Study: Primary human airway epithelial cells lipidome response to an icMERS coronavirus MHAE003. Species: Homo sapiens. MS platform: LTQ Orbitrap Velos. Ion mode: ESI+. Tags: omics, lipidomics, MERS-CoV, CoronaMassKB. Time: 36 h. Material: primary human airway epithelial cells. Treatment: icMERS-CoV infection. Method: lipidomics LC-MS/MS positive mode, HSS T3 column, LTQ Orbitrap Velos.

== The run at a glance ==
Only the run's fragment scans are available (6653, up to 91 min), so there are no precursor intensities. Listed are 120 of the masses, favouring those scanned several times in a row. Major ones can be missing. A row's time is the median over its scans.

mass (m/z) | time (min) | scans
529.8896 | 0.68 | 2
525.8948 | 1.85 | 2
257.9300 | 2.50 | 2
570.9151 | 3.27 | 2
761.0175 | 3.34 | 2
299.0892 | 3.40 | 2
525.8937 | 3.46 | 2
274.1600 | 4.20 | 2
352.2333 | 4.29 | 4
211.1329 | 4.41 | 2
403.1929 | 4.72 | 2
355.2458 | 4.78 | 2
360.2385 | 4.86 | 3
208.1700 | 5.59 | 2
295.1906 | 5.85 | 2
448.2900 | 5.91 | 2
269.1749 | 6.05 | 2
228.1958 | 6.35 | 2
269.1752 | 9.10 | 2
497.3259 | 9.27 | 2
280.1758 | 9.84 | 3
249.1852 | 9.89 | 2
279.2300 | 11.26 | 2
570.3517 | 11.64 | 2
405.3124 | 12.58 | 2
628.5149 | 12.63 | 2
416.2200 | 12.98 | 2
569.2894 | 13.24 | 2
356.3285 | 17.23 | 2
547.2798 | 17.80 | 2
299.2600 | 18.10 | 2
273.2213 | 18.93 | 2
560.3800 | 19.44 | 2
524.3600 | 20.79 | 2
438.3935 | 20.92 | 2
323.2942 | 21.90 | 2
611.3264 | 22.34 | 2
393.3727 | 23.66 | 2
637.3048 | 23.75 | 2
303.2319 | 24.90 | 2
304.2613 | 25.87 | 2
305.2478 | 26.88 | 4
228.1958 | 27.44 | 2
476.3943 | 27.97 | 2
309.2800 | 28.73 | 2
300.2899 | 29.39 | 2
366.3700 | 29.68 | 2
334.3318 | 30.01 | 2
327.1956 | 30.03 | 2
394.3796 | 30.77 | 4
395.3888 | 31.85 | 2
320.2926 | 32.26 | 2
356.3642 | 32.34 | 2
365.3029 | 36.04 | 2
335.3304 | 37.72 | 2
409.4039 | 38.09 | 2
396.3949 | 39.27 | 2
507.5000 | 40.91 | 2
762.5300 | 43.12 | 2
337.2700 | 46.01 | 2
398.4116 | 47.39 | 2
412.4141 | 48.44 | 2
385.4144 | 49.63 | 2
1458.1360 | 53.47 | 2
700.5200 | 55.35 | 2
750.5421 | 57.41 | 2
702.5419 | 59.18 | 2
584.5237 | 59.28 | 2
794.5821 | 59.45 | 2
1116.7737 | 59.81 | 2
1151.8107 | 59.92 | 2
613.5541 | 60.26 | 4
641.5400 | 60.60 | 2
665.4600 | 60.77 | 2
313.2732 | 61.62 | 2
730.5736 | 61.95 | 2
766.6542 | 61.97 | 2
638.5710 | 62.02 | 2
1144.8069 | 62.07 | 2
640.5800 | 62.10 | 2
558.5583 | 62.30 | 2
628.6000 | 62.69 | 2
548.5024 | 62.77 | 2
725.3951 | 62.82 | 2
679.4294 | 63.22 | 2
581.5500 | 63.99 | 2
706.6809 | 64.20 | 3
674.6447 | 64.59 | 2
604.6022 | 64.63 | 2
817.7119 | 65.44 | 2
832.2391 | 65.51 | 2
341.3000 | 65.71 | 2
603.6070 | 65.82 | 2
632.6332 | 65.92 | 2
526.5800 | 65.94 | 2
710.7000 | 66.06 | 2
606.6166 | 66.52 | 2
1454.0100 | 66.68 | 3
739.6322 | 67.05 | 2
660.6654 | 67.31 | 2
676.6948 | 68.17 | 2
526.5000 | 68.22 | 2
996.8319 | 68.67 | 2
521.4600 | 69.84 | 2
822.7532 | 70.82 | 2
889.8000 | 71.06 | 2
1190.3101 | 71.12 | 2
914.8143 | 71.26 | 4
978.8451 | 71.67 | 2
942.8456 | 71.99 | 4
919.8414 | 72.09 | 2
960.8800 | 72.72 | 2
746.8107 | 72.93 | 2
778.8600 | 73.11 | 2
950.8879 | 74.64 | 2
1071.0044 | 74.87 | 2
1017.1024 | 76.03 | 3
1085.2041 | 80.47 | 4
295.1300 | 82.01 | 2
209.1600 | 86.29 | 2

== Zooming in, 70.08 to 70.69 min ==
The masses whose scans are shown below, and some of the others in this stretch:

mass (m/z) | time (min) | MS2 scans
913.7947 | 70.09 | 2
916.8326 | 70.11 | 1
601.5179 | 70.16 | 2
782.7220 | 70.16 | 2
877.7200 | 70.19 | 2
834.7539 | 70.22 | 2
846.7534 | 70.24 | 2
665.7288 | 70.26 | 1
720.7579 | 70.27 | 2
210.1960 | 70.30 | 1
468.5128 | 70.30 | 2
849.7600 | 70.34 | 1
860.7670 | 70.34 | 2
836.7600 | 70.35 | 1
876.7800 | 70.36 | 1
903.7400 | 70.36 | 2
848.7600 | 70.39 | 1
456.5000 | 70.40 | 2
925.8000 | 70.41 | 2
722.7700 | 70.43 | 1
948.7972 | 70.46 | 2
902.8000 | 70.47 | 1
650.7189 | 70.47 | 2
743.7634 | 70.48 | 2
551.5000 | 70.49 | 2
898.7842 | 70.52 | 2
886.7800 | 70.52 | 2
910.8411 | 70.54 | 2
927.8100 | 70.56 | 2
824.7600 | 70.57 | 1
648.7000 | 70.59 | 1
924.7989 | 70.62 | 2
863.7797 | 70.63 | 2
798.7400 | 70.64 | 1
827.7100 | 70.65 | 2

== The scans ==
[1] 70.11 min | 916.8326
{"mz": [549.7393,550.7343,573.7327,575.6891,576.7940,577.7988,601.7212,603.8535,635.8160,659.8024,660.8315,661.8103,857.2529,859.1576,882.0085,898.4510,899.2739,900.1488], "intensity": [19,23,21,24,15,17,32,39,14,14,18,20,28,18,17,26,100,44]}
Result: Tentative composition C58H110NO6+.

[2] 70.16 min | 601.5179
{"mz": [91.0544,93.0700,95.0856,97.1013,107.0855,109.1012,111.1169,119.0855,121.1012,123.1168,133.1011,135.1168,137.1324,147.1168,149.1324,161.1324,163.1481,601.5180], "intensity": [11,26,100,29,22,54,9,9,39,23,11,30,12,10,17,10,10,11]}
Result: Likely formula C39H70O5 ([M+H-H2O]+, ion C39H69O4+).
Annotated peaks:
- 601.5180 C39H69O4+ (precursor)
- 163.1481 C12H19+
- 161.1324 C12H17+
- 149.1324 C11H17+
- 147.1168 C11H15+
- 137.1324 C10H17+
- 135.1168 C10H15+
- 133.1011 C10H13+
- 123.1168 C9H15+
- 121.1012 C9H13+
- 119.0855 C9H11+
- 111.1169 C8H15+
- 109.1012 C8H13+
- 107.0855 C8H11+
- 97.1013 C7H13+
- 95.0856 C7H11+
- 93.0700 C7H9+
- 91.0544 C7H7+

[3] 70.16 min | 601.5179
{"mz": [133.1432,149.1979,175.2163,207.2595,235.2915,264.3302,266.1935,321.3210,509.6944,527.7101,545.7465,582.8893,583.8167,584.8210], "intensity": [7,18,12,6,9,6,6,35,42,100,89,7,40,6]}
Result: Tentative composition C39H69O4+. This scan alone may not settle the call.

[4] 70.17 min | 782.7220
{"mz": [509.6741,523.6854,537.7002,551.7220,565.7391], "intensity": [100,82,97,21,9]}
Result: Ion formula C48H96NO6+; adduct and structure open. This scan alone may not settle the call.

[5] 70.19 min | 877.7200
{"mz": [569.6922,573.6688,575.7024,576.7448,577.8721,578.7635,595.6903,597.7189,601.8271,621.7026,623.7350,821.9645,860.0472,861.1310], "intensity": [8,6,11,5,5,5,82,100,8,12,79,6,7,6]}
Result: Ion formula C55H98NaO6+; adduct and structure open. This scan alone may not settle the call.

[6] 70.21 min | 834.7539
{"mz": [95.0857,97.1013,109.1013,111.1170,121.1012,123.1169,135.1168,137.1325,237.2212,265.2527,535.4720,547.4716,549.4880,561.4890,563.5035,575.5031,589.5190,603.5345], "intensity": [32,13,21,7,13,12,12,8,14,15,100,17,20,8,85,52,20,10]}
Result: Level 3: TG 49:2 | C52H96O6 | [M+NH4]+. Only the total of carbons and double bonds is known.
Annotated peaks:
- 603.5345 C39H71O4+
- 589.5190 C38H69O4+
- 575.5031 C37H67O4+
- 563.5035 C36H67O4+
- 561.4890 C36H65O4+
- 549.4880 C35H65O4+
- 547.4716 C35H63O4+
- 535.4720 C34H63O4+
- 265.2527 C18H33O+
- 237.2212 C16H29O+
- 137.1325 C10H17+
- 135.1168 C10H15+
- 123.1169 C9H15+
- 121.1012 C9H13+
- 111.1170 C8H15+
- 109.1013 C8H13+
- 97.1013 C7H13+
- 95.0857 C7H11+

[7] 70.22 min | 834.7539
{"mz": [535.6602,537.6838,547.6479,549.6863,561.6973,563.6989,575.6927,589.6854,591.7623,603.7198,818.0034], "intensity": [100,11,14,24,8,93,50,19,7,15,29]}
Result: Tentative composition C52H100NO6+.

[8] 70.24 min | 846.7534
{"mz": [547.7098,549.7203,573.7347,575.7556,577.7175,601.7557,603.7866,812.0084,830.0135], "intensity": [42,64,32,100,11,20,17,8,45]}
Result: Tentative composition C53H100NO6+.

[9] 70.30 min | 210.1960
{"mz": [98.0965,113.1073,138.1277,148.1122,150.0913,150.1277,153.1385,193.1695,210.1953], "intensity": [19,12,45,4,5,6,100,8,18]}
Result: Likely formula C12H23N3 ([M+H]+, ion C12H24N3+).
Annotated peaks:
- 210.1953 C12H24N3+ (precursor)
- 193.1695 C12H21N2+ loss of NH3
- 153.1385 C9H17N2+ loss of C3H7N
- 150.1277 C10H16N+ loss of C2H8N2
- 138.1277 C9H16N+ loss of C3H8N2
- 113.1073 C6H13N2+ loss of C6H11N
- 98.0965 C6H12N+

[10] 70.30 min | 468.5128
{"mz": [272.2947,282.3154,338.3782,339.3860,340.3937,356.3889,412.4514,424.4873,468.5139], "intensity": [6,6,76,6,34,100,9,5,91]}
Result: Likely formula C31H66NO ([M]+, ion C31H66NO+).
Annotated peaks:
- 468.5139 C31H66NO+ (precursor)
- 424.4873 C29H62N+ loss of C2H4O
- 412.4514 C27H58NO+ loss of C4H8
- 356.3889 C23H50NO+
- 340.3937 C23H50N+
- 338.3782 C23H48N+
- 282.3154 C19H40N+
- 272.2947 C17H38NO+

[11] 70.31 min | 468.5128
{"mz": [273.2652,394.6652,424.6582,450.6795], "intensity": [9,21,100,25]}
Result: Tentative composition C31H66NO+.

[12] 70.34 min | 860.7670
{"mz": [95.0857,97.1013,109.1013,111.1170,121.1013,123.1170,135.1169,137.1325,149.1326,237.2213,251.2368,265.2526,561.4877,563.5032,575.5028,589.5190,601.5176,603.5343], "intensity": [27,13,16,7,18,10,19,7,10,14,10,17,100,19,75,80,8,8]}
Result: Level 3: TG 51:3 | C54H98O6 | [M+NH4]+. Only the total of carbons and double bonds is known.
Annotated peaks:
- 603.5343 C39H71O4+
- 601.5176 C39H69O4+
- 589.5190 C38H69O4+
- 575.5028 C37H67O4+
- 563.5032 C36H67O4+
- 561.4877 C36H65O4+
- 265.2526 C18H33O+
- 251.2368 C17H31O+
- 237.2213 C16H29O+
- 149.1326 C11H17+
- 137.1325 C10H17+
- 135.1169 C10H15+
- 123.1170 C9H15+
- 121.1013 C9H13+
- 111.1170 C8H15+
- 109.1013 C8H13+
- 97.1013 C7H13+
- 95.0857 C7H11+

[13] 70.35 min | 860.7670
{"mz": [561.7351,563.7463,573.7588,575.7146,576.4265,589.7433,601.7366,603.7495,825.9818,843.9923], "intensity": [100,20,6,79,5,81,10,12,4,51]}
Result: Ion formula C54H102NO6+; adduct and structure open. This scan alone may not settle the call.

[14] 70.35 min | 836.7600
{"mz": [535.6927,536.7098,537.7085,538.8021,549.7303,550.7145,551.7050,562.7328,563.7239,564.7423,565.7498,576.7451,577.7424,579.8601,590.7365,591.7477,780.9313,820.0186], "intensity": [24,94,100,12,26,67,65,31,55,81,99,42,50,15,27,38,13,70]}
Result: Tentative composition C52H100NO6+. What was isolated is the M+2 isotope of that ion.

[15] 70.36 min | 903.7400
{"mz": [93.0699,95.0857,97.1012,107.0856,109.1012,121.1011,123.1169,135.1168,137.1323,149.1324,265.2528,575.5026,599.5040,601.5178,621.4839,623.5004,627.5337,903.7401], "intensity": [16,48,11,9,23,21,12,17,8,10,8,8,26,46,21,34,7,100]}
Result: Likely formula C57H100O6 ([M+Na]+, ion C57H100NaO6+). Likely class: Glycerolipids. This scan alone may not settle the call.
Annotated peaks:
- 903.7401 C57H100NaO6+ (precursor)
- 265.2528 C18H33O+
- 149.1324 C11H17+
- 137.1323 C10H17+
- 135.1168 C10H15+
- 123.1169 C9H15+
- 121.1011 C9H13+
- 109.1012 C8H13+
- 107.0856 C8H11+
- 97.1012 C7H13+
- 95.0857 C7H11+
- 93.0699 C7H9+

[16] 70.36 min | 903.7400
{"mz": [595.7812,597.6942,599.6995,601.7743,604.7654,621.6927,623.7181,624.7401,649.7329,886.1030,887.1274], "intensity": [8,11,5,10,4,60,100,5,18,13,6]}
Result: Ion formula C57H100NaO6+; adduct and structure open. This scan alone may not settle the call.

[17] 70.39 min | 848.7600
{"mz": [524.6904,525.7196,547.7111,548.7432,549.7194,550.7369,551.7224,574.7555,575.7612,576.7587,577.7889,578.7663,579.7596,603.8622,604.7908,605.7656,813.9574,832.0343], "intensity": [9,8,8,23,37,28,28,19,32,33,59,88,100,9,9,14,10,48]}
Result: Tentative composition C53H100NO6+. What was isolated is the M+2 isotope of that ion.

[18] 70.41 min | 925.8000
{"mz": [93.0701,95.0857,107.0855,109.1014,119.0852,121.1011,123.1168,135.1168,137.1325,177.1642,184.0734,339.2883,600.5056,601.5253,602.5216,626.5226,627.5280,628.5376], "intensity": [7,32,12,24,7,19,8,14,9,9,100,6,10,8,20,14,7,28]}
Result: By mass alone: 137.1325 C10H17+, 135.1168 C10H15+, 123.1168 C9H15+, 121.1011 C9H13+, 119.0852 C9H11+, 109.1014 C8H13+, 107.0855 C8H11+, 95.0857 C7H11+, 93.0701 C7H9+.

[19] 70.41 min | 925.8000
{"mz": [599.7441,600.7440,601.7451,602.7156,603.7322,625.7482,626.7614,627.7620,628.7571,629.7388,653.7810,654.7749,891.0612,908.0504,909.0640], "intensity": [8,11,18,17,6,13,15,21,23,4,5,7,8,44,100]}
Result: Tentative composition C59H106NO6+. What was isolated is the M+1 isotope of that ion.

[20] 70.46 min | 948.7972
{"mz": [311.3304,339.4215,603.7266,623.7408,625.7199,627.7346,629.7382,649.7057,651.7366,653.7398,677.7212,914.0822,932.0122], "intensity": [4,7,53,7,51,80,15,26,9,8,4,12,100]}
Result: Tentative composition C61H106NO6+.

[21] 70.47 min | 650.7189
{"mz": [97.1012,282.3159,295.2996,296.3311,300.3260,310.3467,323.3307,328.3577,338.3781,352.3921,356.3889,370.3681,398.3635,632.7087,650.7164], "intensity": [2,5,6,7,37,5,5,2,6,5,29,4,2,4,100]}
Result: Formula candidates: C44H92NO+ 0.72. If right, neutral C44H91NO, [M+H]+. Assuming C44H92NO+: fragments: 632.7087 C44H90N+, 356.3889 C23H50NO+, 352.3921 C24H50N+, 338.3781 C23H48N+, 328.3577 C21H46NO+, 323.3307 C22H43O+, 310.3467 C21H44N+, 300.3260 C19H42NO+, 296.3311 C20H42N+, 295.2996 C20H39O+, 282.3159 C19H40N+, 97.1012 C7H13+.

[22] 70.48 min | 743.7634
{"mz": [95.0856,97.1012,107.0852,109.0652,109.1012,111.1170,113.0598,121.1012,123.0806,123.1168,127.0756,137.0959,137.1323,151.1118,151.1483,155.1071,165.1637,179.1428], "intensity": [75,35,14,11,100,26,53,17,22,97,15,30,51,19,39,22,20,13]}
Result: Formula candidates: C51H99O2+ 0.81. If right, neutral C51H98O2, [M+H]+. Assuming C51H99O2+: fragments: 179.1428 C12H19O+, 165.1637 C12H21+, 155.1071 C9H15O2+, 151.1483 C11H19+, 151.1118 C10H15O+, 137.1323 C10H17+, 137.0959 C9H13O+, 127.0756 C7H11O2+, 123.1168 C9H15+, 123.0806 C8H11O+, 121.1012 C9H13+, 113.0598 C6H9O2+, 111.1170 C8H15+, 109.1012 C8H13+, 109.0652 C7H9O+, 107.0852 C8H11+, 97.1012 C7H13+, 95.0856 C7H11+.

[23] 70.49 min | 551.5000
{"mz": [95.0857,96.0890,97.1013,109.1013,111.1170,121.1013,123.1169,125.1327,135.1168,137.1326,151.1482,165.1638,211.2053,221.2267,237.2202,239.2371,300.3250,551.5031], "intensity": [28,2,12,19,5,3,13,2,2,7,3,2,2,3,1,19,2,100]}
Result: Tentative composition C35H67O4+. This scan alone may not settle the call.
Annotated peaks:
- 551.5031 C35H67O4+ (precursor)
- 239.2371 C16H31O+
- 237.2202 C16H29O+
- 221.2267 C16H29+
- 211.2053 C14H27O+
- 165.1638 C12H21+
- 151.1482 C11H19+
- 137.1326 C10H17+
- 135.1168 C10H15+
- 125.1327 C9H17+
- 123.1169 C9H15+
- 121.1013 C9H13+
- 111.1170 C8H15+
- 109.1013 C8H13+
- 97.1013 C7H13+
- 95.0857 C7H11+

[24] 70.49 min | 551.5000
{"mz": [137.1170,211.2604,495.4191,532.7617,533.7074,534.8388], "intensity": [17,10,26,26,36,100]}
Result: Tentative composition C35H67O4+. This scan alone may not settle the call.

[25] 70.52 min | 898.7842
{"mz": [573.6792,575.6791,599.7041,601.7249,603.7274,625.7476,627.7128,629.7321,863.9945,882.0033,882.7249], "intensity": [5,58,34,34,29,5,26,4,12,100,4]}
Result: Tentative composition C57H104NO6+.

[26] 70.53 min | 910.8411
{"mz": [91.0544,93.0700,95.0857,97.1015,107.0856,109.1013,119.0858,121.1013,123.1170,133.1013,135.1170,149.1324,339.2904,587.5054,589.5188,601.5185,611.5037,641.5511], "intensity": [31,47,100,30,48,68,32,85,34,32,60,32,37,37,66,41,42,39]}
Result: By mass alone: 149.1324 C11H17+, 135.1170 C10H15+, 133.1013 C10H13+, 123.1170 C9H15+, 121.1013 C9H13+, 119.0858 C9H11+, 109.1013 C8H13+, 107.0856 C8H11+, 97.1015 C7H13+, 95.0857 C7H11+, 93.0700 C7H9+, 91.0544 C7H7+. Often a marker: 91.0544 (benzyl or tropylium); isomers are possible.

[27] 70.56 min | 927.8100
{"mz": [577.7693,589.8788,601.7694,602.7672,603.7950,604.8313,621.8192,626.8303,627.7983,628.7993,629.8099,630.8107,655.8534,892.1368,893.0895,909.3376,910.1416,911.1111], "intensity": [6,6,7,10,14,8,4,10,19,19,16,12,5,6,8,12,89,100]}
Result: Ion formula C58H107N2O6+; adduct and structure open. Another ion of the same compound would help confirm this. Some main peaks are unassigned, so the spectrum may be mixed.

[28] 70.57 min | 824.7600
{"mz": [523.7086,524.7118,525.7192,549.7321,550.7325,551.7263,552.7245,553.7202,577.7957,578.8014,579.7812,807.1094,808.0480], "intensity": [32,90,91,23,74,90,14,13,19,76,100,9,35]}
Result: Tentative composition C51H100NO6+. What was isolated is the M+2 isotope of that ion.

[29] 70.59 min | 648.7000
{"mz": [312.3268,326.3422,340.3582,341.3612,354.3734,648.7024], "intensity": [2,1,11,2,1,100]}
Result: Tentatively N-docosyldocosanamide, CCCCCCCCCCCCCCCCCCCCCCNC(=O)CCCCCCCCCCCCCCCCCCCCC or a related isomer (C44H89NO, [M+H]+).
Annotated peaks:
- 648.7024 C44H90NO+ (precursor)
- 354.3734 C23H48NO+
- 340.3582 C22H46NO+
- 326.3422 C21H44NO+
- 312.3268 C20H42NO+

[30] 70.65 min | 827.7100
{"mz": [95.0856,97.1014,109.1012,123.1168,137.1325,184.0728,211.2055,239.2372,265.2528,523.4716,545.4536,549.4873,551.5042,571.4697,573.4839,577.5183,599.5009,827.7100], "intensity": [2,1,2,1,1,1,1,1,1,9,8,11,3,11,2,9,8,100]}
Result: Likely formula C51H96O6 ([M+Na]+, ion C51H96NaO6+).
Annotated peaks:
- 827.7100 C51H96NaO6+ (precursor)
- 599.5009 C37H68NaO4+
- 571.4697 C35H64NaO4+
- 265.2528 C18H33O+
- 239.2372 C16H31O+
- 211.2055 C14H27O+
- 137.1325 C10H17+
- 123.1168 C9H15+
- 109.1012 C8H13+
- 97.1014 C7H13+
- 95.0856 C7H11+

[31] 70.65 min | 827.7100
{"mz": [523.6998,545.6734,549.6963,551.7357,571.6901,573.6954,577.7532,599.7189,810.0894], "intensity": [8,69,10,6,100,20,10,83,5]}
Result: Ion formula C51H96NaO6+; adduct and structure open. This scan alone may not settle the call.

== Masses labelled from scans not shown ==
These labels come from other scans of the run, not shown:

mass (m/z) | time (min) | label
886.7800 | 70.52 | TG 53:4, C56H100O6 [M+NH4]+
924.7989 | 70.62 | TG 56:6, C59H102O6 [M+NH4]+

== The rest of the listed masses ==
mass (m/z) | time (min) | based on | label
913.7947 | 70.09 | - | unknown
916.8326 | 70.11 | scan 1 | tentatively C58H110NO6+
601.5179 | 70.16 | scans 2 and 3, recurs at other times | probably C39H70O5 [M+H-H2O]+ (perhaps background, or a peak's tail)
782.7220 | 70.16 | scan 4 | probably C48H96NO6+
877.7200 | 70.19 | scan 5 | probably C55H98NaO6+
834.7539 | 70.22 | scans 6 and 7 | TG 49:2, C52H96O6 [M+NH4]+
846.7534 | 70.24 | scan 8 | tentatively C53H100NO6+
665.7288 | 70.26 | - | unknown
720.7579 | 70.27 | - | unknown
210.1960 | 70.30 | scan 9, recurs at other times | probably C12H23N3 [M+H]+ (perhaps background, or a peak's tail)
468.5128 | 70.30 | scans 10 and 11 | probably C31H66NO [M]+
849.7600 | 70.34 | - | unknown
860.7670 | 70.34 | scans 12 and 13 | TG 51:3, C54H98O6 [M+NH4]+
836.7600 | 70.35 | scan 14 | perhaps an isotope peak of C52H100NO6+
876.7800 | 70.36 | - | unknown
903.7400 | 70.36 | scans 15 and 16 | probably C57H100O6 [M+Na]+
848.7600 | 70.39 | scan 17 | perhaps an isotope peak of C53H100NO6+
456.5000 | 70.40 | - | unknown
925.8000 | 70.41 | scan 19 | perhaps an isotope peak of C59H106NO6+
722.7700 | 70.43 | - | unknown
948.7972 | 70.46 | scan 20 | tentatively C61H106NO6+
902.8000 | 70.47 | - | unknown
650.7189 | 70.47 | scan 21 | unknown
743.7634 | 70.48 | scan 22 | unknown
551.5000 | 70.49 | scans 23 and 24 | tentatively C35H67O4+
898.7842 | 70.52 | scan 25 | tentatively C57H104NO6+
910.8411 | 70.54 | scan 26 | unknown
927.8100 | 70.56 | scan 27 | probably C58H107N2O6+ (the spectrum may be mixed)
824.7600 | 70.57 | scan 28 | perhaps an isotope peak of C51H100NO6+
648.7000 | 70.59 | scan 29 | tentatively N-docosyldocosanamide or an isomer, C44H89NO [M+H]+
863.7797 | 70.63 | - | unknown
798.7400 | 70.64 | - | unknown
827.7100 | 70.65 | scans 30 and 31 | probably C51H96O6 [M+Na]+